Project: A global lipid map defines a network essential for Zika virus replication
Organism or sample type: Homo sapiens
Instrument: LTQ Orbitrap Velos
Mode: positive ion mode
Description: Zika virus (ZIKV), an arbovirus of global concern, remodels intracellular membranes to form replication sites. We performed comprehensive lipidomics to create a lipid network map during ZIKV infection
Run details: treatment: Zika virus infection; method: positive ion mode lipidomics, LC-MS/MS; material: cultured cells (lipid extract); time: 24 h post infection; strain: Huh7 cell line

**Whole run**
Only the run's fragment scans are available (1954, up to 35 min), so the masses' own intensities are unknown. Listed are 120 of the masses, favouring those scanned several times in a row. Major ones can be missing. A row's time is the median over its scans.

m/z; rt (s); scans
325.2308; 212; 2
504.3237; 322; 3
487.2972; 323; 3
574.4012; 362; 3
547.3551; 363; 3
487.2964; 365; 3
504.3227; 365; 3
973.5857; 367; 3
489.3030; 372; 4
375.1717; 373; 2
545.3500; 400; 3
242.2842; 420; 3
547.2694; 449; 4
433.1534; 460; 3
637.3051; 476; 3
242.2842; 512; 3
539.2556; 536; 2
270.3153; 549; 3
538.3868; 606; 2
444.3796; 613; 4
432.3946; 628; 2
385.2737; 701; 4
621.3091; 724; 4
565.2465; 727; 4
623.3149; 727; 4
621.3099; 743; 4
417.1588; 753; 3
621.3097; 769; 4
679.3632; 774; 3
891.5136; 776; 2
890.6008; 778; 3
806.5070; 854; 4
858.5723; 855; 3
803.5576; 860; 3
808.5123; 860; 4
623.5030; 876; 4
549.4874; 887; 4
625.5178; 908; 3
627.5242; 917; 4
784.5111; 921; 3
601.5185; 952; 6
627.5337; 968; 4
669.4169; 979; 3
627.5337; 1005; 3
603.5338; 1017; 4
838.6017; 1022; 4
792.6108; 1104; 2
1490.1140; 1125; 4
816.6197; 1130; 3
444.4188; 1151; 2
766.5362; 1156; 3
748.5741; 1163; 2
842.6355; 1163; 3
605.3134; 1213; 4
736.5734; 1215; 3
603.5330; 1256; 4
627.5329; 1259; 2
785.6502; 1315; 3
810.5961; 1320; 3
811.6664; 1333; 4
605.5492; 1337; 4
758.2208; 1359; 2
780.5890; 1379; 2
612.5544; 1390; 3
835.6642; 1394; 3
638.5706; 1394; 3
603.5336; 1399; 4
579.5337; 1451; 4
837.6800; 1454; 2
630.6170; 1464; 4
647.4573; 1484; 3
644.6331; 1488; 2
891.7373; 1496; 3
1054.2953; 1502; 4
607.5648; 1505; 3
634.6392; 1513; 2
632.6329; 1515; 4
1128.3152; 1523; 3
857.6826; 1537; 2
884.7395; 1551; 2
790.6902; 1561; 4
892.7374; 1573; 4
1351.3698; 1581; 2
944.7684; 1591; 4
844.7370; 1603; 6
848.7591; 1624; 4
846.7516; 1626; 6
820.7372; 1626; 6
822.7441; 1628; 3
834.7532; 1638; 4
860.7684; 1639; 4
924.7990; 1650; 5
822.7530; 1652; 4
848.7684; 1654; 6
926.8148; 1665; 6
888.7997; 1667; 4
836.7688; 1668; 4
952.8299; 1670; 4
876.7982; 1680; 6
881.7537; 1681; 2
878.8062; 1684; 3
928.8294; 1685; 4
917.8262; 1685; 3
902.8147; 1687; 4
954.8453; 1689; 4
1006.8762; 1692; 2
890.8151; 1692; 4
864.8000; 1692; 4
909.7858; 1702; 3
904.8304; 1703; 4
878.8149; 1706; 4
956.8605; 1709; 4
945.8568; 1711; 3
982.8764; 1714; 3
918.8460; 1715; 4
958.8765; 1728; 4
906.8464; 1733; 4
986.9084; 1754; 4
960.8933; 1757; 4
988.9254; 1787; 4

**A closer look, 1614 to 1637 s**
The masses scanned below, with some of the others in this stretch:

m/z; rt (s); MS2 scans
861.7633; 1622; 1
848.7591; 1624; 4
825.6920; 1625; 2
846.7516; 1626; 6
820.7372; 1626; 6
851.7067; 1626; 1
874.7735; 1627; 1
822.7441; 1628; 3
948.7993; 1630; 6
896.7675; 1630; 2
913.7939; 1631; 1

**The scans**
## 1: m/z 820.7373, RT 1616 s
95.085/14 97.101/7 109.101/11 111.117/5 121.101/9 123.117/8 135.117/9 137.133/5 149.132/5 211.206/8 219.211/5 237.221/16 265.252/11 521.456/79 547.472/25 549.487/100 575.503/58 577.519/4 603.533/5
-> Lipid: TG 48:2 (C51H94O6, [M+NH4]+).
Peaks:
95.085 C7H11+
97.101 C7H13+
109.101 C8H13+
111.117 C8H15+
121.101 C9H13+
123.117 C9H15+
135.117 C10H15+
137.133 C10H17+
149.132 C11H17+
211.206 C14H27O+
219.211 C16H27+
237.221 C16H29O+
265.252 C18H33O+
521.456 C33H61O4+
547.472 C35H63O4+
549.487 C35H65O4+
575.503 C37H67O4+
577.519 C37H69O4+
603.533 C39H71O4+

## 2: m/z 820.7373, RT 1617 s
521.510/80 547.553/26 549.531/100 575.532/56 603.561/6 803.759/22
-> Tentative composition C51H98NO6+. This scan alone may not settle the call.

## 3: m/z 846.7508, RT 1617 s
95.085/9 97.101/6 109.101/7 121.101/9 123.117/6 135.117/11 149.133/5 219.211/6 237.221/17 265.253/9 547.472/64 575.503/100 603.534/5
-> triacylglycerol; TG 50:3; C53H96O6; [M+NH4]+.
Peaks:
95.085 C7H11+
97.101 C7H13+
109.101 C8H13+
121.101 C9H13+
123.117 C9H15+
135.117 C10H15+
149.133 C11H17+
219.211 C16H27+
237.221 C16H29O+
265.253 C18H33O+
547.472 C35H63O4+
575.503 C37H67O4+
603.534 C39H71O4+

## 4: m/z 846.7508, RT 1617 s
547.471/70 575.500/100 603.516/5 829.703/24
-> Level 3: TG 50:3 | C53H96O6 | [M+NH4]+.
Peaks:
547.471 C35H63O4+

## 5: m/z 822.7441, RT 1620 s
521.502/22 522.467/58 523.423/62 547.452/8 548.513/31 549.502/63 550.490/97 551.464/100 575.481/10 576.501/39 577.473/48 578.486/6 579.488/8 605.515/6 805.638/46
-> Tentative composition C51H98NO6+. The selected precursor is its M+2 isotope peak.

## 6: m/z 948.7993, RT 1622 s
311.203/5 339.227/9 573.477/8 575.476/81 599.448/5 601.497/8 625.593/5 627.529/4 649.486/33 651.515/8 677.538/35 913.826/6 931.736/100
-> Tentative composition C61H106NO6+. Some main peaks are unassigned, so the spectrum may be mixed.

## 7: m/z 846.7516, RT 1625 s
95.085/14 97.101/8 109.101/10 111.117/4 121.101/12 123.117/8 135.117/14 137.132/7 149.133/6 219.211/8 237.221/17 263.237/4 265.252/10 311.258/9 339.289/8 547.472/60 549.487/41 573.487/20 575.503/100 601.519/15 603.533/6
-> Lipid: TG 50:3 (C53H96O6, [M+NH4]+). Only the total of carbons and double bonds is known.
Peaks:
95.085 C7H11+
97.101 C7H13+
109.101 C8H13+
111.117 C8H15+
121.101 C9H13+
123.117 C9H15+
135.117 C10H15+
137.132 C10H17+
149.133 C11H17+
219.211 C16H27+
237.221 C16H29O+
263.237 C18H31O+
265.252 C18H33O+
311.258 C19H35O3+
339.289 C21H39O3+
547.472 C35H63O4+
549.487 C35H65O4+
573.487 C37H65O4+
575.503 C37H67O4+
601.519 C39H69O4+
603.533 C39H71O4+

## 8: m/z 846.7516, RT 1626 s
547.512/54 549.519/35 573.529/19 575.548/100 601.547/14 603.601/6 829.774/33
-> Ion formula C53H100NO6+; adduct and structure open. This scan alone may not settle the call.

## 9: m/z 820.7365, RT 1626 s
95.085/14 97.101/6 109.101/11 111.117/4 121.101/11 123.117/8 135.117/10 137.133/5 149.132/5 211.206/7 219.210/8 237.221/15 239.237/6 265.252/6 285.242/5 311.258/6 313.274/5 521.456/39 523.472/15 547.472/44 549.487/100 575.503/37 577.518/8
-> [M+NH4]+ of TG 48:2, C51H94O6 (rule-based lipid annotation).
Peaks:
95.085 C7H11+
97.101 C7H13+
109.101 C8H13+
111.117 C8H15+
121.101 C9H13+
123.117 C9H15+
135.117 C10H15+
137.133 C10H17+
149.132 C11H17+
211.206 C14H27O+
219.210 C16H27+
237.221 C16H29O+
239.237 C16H31O+
265.252 C18H33O+
285.242 C17H33O3+
311.258 C19H35O3+
313.274 C19H37O3+
521.456 C33H61O4+
523.472 C33H63O4+
547.472 C35H63O4+
549.487 C35H65O4+
575.503 C37H67O4+
577.518 C37H69O4+

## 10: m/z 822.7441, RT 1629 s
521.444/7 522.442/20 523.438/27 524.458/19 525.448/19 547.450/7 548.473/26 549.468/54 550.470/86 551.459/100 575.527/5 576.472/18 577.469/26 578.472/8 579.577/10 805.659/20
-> Tentative composition C51H98NO6+. The selected precursor is its M+2 isotope peak.

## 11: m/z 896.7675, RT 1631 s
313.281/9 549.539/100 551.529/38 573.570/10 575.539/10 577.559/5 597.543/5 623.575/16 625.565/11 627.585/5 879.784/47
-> Ion formula C57H102NO6+; adduct and structure open.
Peaks:
549.539 C40H69+
575.539 C38H71O3+
597.543 C37H73O5+
623.575 C43H75O2+

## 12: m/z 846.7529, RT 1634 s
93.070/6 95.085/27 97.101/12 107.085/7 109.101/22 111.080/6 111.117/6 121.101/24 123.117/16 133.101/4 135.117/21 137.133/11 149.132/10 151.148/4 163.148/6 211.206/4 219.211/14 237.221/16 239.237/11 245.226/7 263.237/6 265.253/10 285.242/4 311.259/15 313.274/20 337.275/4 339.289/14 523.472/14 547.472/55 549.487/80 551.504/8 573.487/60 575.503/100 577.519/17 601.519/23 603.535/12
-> Level 3: TG 50:3 | C53H96O6 | [M+NH4]+. Sum composition; the individual chains are not resolved.
Peaks:
93.070 C7H9+
95.085 C7H11+
97.101 C7H13+
107.085 C8H11+
109.101 C8H13+
111.080 C7H11O+
111.117 C8H15+
121.101 C9H13+
123.117 C9H15+
133.101 C10H13+
135.117 C10H15+
137.133 C10H17+
149.132 C11H17+
151.148 C11H19+
163.148 C12H19+
211.206 C14H27O+
219.211 C16H27+
237.221 C16H29O+
239.237 C16H31O+
245.226 C18H29+
263.237 C18H31O+
265.253 C18H33O+
285.242 C17H33O3+
311.259 C19H35O3+
313.274 C19H37O3+
337.275 C21H37O3+
339.289 C21H39O3+
523.472 C33H63O4+
547.472 C35H63O4+
549.487 C35H65O4+
551.504 C35H67O4+
573.487 C37H65O4+
575.503 C37H67O4+
577.519 C37H69O4+
601.519 C39H69O4+
603.535 C39H71O4+

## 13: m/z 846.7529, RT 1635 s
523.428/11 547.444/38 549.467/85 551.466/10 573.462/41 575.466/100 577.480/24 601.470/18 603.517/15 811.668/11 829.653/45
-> Tentative composition C53H100NO6+. This scan alone may not settle the call. Some main peaks are unassigned, so the spectrum may be mixed.

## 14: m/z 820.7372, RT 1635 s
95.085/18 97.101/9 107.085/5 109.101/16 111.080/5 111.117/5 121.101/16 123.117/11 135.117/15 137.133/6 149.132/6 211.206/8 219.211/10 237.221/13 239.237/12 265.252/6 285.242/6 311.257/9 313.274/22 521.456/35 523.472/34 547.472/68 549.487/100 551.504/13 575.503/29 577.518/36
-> triacylglycerol; TG 48:2; C51H94O6; [M+NH4]+.
Peaks:
95.085 C7H11+
97.101 C7H13+
107.085 C8H11+
109.101 C8H13+
111.080 C7H11O+
111.117 C8H15+
121.101 C9H13+
123.117 C9H15+
135.117 C10H15+
137.133 C10H17+
149.132 C11H17+
211.206 C14H27O+
219.211 C16H27+
237.221 C16H29O+
239.237 C16H31O+
265.252 C18H33O+
285.242 C17H33O3+
311.257 C19H35O3+
313.274 C19H37O3+
521.456 C33H61O4+
523.472 C33H63O4+
547.472 C35H63O4+
549.487 C35H65O4+
551.504 C35H67O4+
575.503 C37H67O4+
577.518 C37H69O4+

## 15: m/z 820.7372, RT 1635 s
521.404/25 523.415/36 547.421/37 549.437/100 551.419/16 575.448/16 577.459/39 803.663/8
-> Tentative composition C51H98NO6+. This scan alone may not settle the call.

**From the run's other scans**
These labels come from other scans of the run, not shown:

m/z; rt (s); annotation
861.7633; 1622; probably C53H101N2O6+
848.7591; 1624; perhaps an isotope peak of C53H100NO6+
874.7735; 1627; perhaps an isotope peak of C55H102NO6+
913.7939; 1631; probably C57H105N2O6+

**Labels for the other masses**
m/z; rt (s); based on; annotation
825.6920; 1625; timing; probably [M+Na]+ of the molecule that gives 820.7372 (TG 48:2)
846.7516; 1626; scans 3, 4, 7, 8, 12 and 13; TG 50:3, C53H96O6 [M+NH4]+
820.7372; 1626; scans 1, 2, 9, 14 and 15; TG 48:2, C51H94O6 [M+NH4]+
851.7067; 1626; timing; probably [M+Na]+ of the molecule that gives 846.7516 (TG 50:3)
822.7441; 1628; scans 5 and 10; perhaps an isotope peak of C51H98NO6+
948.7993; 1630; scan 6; tentatively C61H106NO6+ (the spectrum may be mixed)
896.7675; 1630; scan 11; C57H102NO6+

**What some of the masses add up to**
- At 1626 s, 2 masses probably come from one molecule, TG 50:3 (C53H96O6): 846.7516 [M+NH4]+ and 851.7067 [M+Na]+.
- At 1626 s, 2 masses probably come from one molecule, TG 48:2 (C51H94O6): 820.7372 [M+NH4]+ and 825.6920 [M+Na]+.